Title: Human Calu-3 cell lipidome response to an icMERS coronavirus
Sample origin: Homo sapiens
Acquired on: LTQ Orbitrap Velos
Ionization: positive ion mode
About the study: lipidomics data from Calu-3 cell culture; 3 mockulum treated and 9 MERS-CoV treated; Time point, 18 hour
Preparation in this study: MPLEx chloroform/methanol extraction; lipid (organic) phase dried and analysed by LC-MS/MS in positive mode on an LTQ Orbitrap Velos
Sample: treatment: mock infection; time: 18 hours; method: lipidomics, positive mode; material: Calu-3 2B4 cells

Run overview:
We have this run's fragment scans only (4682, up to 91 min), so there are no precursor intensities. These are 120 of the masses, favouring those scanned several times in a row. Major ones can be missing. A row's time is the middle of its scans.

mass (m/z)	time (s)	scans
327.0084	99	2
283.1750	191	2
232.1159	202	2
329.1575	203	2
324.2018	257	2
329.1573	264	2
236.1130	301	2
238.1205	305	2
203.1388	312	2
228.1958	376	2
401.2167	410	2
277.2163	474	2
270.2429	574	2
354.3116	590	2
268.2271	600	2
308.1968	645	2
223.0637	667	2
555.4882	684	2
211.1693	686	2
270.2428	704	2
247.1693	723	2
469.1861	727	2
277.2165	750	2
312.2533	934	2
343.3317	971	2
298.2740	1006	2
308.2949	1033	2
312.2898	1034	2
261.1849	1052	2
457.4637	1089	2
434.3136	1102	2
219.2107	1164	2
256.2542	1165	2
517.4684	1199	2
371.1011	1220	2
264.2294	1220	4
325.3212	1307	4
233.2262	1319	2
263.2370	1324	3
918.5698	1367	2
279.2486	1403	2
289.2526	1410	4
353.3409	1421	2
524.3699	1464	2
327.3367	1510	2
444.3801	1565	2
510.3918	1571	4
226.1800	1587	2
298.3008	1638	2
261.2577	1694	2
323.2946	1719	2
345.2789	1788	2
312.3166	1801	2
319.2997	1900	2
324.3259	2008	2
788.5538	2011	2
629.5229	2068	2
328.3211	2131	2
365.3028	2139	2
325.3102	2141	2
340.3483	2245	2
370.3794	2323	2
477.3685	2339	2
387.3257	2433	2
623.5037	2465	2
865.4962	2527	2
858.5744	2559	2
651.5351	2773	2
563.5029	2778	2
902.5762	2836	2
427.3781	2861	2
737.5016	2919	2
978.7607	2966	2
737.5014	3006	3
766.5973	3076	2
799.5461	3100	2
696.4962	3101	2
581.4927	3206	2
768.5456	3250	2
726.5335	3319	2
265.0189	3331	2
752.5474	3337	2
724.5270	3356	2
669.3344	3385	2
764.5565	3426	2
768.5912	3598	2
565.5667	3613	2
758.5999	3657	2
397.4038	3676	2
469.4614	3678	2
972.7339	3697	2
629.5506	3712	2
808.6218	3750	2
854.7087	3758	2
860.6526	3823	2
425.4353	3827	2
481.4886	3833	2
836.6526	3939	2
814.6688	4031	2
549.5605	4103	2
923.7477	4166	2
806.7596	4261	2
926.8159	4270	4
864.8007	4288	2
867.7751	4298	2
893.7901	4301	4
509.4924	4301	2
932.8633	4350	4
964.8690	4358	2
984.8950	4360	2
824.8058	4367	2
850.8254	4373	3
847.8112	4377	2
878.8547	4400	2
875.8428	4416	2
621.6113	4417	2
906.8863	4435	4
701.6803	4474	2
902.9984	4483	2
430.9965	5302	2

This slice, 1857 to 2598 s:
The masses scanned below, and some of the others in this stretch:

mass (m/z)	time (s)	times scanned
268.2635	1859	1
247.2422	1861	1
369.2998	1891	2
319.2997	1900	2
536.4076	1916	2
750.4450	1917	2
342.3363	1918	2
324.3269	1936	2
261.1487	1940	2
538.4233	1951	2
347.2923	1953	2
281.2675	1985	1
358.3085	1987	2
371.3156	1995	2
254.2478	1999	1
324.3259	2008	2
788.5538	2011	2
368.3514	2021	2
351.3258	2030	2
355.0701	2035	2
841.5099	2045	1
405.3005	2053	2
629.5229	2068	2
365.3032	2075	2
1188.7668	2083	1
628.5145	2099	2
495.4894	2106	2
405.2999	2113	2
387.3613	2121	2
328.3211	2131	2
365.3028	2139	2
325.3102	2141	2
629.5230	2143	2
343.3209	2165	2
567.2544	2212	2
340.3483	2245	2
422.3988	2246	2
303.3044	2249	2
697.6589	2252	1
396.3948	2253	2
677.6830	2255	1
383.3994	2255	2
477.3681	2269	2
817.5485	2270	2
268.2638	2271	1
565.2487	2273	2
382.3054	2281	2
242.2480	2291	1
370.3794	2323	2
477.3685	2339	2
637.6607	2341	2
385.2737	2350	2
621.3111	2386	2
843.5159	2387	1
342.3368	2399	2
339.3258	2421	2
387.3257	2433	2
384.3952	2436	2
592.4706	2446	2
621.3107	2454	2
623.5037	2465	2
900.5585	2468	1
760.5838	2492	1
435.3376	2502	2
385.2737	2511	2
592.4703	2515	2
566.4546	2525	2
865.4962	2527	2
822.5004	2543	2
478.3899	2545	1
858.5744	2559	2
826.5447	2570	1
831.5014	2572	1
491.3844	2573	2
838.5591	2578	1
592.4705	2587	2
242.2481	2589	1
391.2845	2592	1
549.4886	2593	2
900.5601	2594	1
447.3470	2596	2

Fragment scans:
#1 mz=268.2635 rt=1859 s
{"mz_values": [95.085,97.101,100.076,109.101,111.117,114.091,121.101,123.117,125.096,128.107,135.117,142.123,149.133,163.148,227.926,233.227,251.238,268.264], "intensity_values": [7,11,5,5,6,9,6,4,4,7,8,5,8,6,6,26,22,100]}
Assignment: Tentatively the lipid FA 17:1 amide (C17H33NO, [M+H]+).
Peak formulas, by exact mass:
m/z 95.085 C7H11+
m/z 97.101 C7H13+
m/z 100.076 C5H10NO+
m/z 109.101 C8H13+
m/z 111.117 C8H15+
m/z 114.091 C6H12NO+
m/z 121.101 C9H13+
m/z 123.117 C9H15+
m/z 125.096 C8H13O+
m/z 128.107 C7H14NO+
m/z 135.117 C10H15+
m/z 142.123 C8H16NO+
m/z 233.227 C17H29+ (loss of H2O + NH3)
m/z 251.238 C17H31O+ (loss of NH3)
m/z 268.264 precursor

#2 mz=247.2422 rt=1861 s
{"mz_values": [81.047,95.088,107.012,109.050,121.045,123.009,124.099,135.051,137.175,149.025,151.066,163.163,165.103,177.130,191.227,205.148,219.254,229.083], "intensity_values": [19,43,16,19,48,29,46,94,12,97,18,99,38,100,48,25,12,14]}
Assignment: Ion formula C18H31+; adduct and structure open. This scan alone may not settle the call. Much of the strong signal is not assigned to this ion.

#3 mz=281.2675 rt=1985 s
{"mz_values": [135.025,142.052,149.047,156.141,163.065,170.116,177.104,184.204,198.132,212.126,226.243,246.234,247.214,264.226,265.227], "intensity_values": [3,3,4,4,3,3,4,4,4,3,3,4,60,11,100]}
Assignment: Tentative composition C18H34NO+. The selected precursor is its M+1 isotope peak.

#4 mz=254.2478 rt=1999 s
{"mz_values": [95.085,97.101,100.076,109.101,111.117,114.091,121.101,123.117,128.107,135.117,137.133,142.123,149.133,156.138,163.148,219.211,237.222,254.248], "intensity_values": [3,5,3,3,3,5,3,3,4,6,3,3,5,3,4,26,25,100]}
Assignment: Tentatively the lipid FA 16:1 amide (C16H31NO, [M+H]+).
Peak formulas, by exact mass:
m/z 95.085 C7H11+
m/z 97.101 C7H13+
m/z 100.076 C5H10NO+
m/z 109.101 C8H13+
m/z 111.117 C8H15+
m/z 114.091 C6H12NO+
m/z 121.101 C9H13+
m/z 123.117 C9H15+
m/z 128.107 C7H14NO+
m/z 135.117 C10H15+
m/z 137.133 C10H17+
m/z 142.123 C8H16NO+
m/z 156.138 C9H18NO+ (loss of C7H14)
m/z 219.211 C16H27+ (loss of H2O + NH3)
m/z 237.222 C16H29O+ (loss of NH3)
m/z 254.248 precursor

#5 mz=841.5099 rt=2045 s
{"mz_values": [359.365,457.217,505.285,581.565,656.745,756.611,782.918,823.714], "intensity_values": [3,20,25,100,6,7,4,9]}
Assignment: Tentative composition C48H73O12+. This ion alone may not settle the call. Much of the strong signal is not assigned to this ion.

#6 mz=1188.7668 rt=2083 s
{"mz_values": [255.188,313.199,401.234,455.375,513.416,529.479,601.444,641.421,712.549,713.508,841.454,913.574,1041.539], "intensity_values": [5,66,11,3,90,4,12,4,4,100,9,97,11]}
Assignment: Tentative composition C63H106N5O16+. This scan alone may not settle the call.
Peak formulas, by exact mass:
m/z 313.199 C15H27N3O4+•
m/z 913.574 C46H81N4O14+

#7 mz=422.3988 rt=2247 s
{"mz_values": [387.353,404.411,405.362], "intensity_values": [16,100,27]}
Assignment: Tentative composition C27H52NO2+. This scan alone may not settle the call. Much of the strong signal is not assigned to this ion.

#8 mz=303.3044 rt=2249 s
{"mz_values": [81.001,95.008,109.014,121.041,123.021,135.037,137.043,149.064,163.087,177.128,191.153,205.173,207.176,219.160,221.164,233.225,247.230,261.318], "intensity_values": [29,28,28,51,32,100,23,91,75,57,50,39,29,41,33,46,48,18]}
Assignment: Ion formula C22H39+; adduct and structure open. This scan alone may not settle the call. Much of the strong signal is not assigned to this ion.

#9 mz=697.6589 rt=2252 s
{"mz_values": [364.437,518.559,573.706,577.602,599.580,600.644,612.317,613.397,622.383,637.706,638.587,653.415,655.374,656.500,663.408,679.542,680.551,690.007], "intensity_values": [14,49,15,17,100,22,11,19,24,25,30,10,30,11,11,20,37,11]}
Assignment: Ion formula C44H86N2NaO2+; adduct and structure open. This ion alone may not settle the call.

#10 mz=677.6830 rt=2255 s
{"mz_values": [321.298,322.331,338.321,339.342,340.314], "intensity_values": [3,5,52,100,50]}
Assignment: Tentative composition C44H87N2O2+. The selected precursor is its M+2 isotope peak.

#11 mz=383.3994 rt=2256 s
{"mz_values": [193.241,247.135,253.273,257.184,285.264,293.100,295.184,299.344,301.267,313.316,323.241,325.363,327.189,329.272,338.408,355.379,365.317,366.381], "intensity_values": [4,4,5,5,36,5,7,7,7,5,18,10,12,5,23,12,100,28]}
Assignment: Tentative composition C24H51N2O+. This scan alone may not settle the call.

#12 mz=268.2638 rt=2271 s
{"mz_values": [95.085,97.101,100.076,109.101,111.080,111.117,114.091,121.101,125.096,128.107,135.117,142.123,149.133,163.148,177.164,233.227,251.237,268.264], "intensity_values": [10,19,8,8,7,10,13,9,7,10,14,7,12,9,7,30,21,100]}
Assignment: Probably FA 17:1 amide, C17H33NO, as [M+H]+.
Peak formulas, by exact mass:
m/z 95.085 C7H11+
m/z 97.101 C7H13+
m/z 100.076 C5H10NO+
m/z 109.101 C8H13+
m/z 111.080 C7H11O+
m/z 111.117 C8H15+
m/z 114.091 C6H12NO+
m/z 121.101 C9H13+
m/z 125.096 C8H13O+
m/z 128.107 C7H14NO+
m/z 135.117 C10H15+
m/z 142.123 C8H16NO+
m/z 233.227 C17H29+ (loss of H2O + NH3)
m/z 251.237 C17H31O+ (loss of NH3)
m/z 268.264 precursor

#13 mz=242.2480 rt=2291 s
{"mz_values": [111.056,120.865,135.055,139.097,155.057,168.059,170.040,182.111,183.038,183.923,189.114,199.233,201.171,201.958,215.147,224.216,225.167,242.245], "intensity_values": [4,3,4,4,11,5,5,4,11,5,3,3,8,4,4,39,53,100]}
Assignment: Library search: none. No formula scored well.

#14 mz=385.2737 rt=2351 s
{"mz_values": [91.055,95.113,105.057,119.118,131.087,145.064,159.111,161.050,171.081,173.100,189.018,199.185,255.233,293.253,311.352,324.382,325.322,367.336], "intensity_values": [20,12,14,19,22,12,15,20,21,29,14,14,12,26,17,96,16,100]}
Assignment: Tentative composition C25H37O3+. Much of the strong signal is not assigned to this ion.

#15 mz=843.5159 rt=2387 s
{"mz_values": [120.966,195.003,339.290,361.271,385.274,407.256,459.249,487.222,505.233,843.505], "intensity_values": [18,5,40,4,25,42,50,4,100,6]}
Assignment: Tentative composition C46H77NaO10P+.
Peak formulas, by exact mass:
m/z 195.003 C3H9NaO6P+
m/z 339.290 C21H39O3+
m/z 361.271 C21H38NaO3+
m/z 385.274 C25H37O3+
m/z 459.249 C21H41NaO7P+
m/z 505.233 C25H39NaO7P+

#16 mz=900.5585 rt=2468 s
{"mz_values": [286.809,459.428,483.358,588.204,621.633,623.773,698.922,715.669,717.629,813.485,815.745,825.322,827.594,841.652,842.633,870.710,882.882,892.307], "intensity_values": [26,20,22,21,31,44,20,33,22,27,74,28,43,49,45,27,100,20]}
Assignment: Tentative composition C47H83NO13P+. This ion alone may not settle the call. Much of the strong signal is not assigned to this ion.

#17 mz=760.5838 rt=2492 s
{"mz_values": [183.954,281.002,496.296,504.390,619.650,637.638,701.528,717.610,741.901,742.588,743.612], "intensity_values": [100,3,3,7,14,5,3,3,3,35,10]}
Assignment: Tentative composition C42H83NO8P+.

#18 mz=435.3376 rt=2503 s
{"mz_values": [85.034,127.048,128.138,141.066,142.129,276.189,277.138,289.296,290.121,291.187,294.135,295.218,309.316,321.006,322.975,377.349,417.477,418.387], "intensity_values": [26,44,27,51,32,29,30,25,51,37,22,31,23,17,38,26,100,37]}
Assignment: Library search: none. No formula scored well. Low-mass fragments fit 141.066 C6H9N2O2+.

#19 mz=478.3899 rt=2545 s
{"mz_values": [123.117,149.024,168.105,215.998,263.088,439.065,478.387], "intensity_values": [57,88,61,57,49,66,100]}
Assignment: Tentative composition C29H52NO4+.

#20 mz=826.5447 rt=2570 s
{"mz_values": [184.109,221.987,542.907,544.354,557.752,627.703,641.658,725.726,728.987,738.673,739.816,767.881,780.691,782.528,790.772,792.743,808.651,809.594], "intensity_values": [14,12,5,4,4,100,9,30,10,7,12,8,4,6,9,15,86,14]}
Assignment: Tentative composition C41H81NO13P+. This ion alone may not settle the call. Much of the strong signal is not assigned to this ion.

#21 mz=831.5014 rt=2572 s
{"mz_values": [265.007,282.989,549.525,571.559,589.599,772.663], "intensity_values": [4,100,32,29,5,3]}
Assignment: Ion formula C41H77NaO13P+; adduct and structure open. This scan alone may not settle the call.

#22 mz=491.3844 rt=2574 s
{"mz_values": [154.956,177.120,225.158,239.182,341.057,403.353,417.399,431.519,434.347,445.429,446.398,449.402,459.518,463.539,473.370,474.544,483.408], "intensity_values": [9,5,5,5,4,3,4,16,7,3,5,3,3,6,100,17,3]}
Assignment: Ion formula C29H51N2O4+; adduct and structure open. This scan alone may not settle the call.

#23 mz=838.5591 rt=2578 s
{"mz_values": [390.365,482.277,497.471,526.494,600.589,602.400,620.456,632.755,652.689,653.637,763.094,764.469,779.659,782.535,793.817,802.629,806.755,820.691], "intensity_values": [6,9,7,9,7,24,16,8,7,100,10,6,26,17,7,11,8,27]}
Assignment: Tentative composition C46H81NO10P+. Much of the strong signal is not assigned to this ion.

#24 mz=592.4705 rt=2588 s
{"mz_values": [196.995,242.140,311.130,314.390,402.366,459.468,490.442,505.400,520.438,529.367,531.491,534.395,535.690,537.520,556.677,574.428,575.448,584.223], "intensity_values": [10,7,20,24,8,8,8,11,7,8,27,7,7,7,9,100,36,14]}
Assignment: Ion formula C32H67NO6P+; adduct and structure open. This scan alone may not settle the call.

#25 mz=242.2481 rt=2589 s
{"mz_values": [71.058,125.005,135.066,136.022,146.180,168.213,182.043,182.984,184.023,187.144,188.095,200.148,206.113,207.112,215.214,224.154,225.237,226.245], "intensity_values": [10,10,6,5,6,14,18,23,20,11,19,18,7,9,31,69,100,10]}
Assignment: Tentative composition C15H32NO+. This scan alone may not settle the call. Much of the strong signal is not assigned to this ion.

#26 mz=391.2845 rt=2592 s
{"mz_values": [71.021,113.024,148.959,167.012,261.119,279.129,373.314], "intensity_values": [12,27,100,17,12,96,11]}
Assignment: Tentative composition C24H39O4+. This scan alone may not settle the call. Much of the strong signal is not assigned to this ion.

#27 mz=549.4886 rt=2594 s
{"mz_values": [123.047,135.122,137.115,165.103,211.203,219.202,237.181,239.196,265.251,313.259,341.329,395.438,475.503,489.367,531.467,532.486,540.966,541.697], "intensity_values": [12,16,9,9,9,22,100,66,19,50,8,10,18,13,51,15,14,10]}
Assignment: Tentative composition C35H65O4+. This scan alone may not settle the call.

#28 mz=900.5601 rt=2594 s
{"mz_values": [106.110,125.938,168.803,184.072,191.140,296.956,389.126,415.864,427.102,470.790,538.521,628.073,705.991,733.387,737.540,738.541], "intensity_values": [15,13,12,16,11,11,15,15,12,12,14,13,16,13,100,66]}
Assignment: Tentative composition C47H83NO13P+. This ion alone may not settle the call.

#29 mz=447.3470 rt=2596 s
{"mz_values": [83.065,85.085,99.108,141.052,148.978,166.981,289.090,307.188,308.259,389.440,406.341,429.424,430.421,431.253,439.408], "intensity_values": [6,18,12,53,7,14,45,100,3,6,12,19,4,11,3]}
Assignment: Tentative composition C28H47O4+.

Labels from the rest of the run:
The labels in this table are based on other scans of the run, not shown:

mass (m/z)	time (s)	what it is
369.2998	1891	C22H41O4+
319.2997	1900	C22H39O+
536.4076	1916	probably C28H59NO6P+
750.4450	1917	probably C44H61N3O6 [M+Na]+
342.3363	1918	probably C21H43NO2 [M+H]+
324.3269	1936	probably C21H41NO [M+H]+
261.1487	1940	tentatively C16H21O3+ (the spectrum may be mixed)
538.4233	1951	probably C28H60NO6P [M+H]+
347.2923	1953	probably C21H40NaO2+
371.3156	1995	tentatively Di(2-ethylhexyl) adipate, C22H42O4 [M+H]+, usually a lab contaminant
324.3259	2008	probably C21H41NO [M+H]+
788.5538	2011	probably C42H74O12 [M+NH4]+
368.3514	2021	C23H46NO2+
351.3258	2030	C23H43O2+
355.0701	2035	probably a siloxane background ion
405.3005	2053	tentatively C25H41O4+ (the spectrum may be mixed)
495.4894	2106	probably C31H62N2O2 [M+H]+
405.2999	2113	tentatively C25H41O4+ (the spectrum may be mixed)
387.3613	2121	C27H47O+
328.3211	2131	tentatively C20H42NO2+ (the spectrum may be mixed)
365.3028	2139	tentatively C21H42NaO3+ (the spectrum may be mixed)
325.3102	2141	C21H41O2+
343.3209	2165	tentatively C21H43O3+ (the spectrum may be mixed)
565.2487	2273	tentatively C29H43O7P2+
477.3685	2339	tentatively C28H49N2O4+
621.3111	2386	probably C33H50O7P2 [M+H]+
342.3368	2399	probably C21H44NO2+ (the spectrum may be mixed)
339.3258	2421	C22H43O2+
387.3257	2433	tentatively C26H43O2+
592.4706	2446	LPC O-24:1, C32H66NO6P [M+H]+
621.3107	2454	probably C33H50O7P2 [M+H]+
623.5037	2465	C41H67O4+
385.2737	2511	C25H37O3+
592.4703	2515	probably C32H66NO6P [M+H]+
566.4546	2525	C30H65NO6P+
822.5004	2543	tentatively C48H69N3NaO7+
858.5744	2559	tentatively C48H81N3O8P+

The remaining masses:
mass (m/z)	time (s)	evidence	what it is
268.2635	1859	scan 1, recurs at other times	tentatively FA 17:1 amide, C17H33NO [M+H]+, usually a lab contaminant (perhaps background, or a peak's tail)
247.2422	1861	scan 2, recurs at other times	probably C18H31+ (the spectrum may be mixed) (perhaps background, or a peak's tail)
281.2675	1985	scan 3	perhaps an isotope peak of C18H34NO+
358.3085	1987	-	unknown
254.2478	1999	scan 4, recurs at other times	tentatively FA 16:1 amide, C16H31NO [M+H]+ (perhaps background, or a peak's tail)
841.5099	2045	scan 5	tentatively C48H73O12+ (the spectrum may be mixed)
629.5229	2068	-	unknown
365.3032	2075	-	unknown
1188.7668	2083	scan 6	tentatively C63H106N5O16+
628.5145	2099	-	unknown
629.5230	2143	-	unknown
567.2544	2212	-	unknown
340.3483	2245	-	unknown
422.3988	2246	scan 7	tentatively C27H52NO2+ (the spectrum may be mixed)
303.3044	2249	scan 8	probably C22H39+ (the spectrum may be mixed)
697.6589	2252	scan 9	probably C44H86N2NaO2+
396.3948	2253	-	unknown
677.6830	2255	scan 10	perhaps an isotope peak of C44H87N2O2+
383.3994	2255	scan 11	tentatively C24H51N2O+
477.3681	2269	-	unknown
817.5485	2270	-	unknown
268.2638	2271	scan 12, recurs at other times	likely FA 17:1 amide, C17H33NO [M+H]+, usually a lab contaminant (perhaps background, or a peak's tail)
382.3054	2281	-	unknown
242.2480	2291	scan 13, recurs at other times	unknown (perhaps background, or a peak's tail)
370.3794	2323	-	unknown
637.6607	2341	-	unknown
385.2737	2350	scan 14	tentatively C25H37O3+ (the spectrum may be mixed)
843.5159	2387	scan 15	tentatively C46H77NaO10P+
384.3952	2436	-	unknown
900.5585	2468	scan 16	tentatively C47H83NO13P+ (the spectrum may be mixed)
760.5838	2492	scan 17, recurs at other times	tentatively C42H83NO8P+ (perhaps background, or a peak's tail)
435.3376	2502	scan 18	unknown
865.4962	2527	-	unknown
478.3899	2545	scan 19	tentatively C29H52NO4+
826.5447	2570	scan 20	tentatively C41H81NO13P+ (the spectrum may be mixed)
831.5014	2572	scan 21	probably C41H77NaO13P+
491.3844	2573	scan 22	probably C29H51N2O4+
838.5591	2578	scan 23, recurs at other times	tentatively C46H81NO10P+ (the spectrum may be mixed) (perhaps background, or a peak's tail)
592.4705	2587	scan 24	probably C32H67NO6P+
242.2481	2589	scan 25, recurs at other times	tentatively C15H32NO+ (the spectrum may be mixed) (perhaps background, or a peak's tail)
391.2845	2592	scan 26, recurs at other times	tentatively C24H39O4+ (the spectrum may be mixed) (perhaps background, or a peak's tail)
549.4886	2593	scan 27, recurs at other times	tentatively C35H65O4+ (perhaps background, or a peak's tail)
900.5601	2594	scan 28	tentatively C47H83NO13P+
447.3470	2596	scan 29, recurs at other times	tentatively C28H47O4+ (perhaps background, or a peak's tail)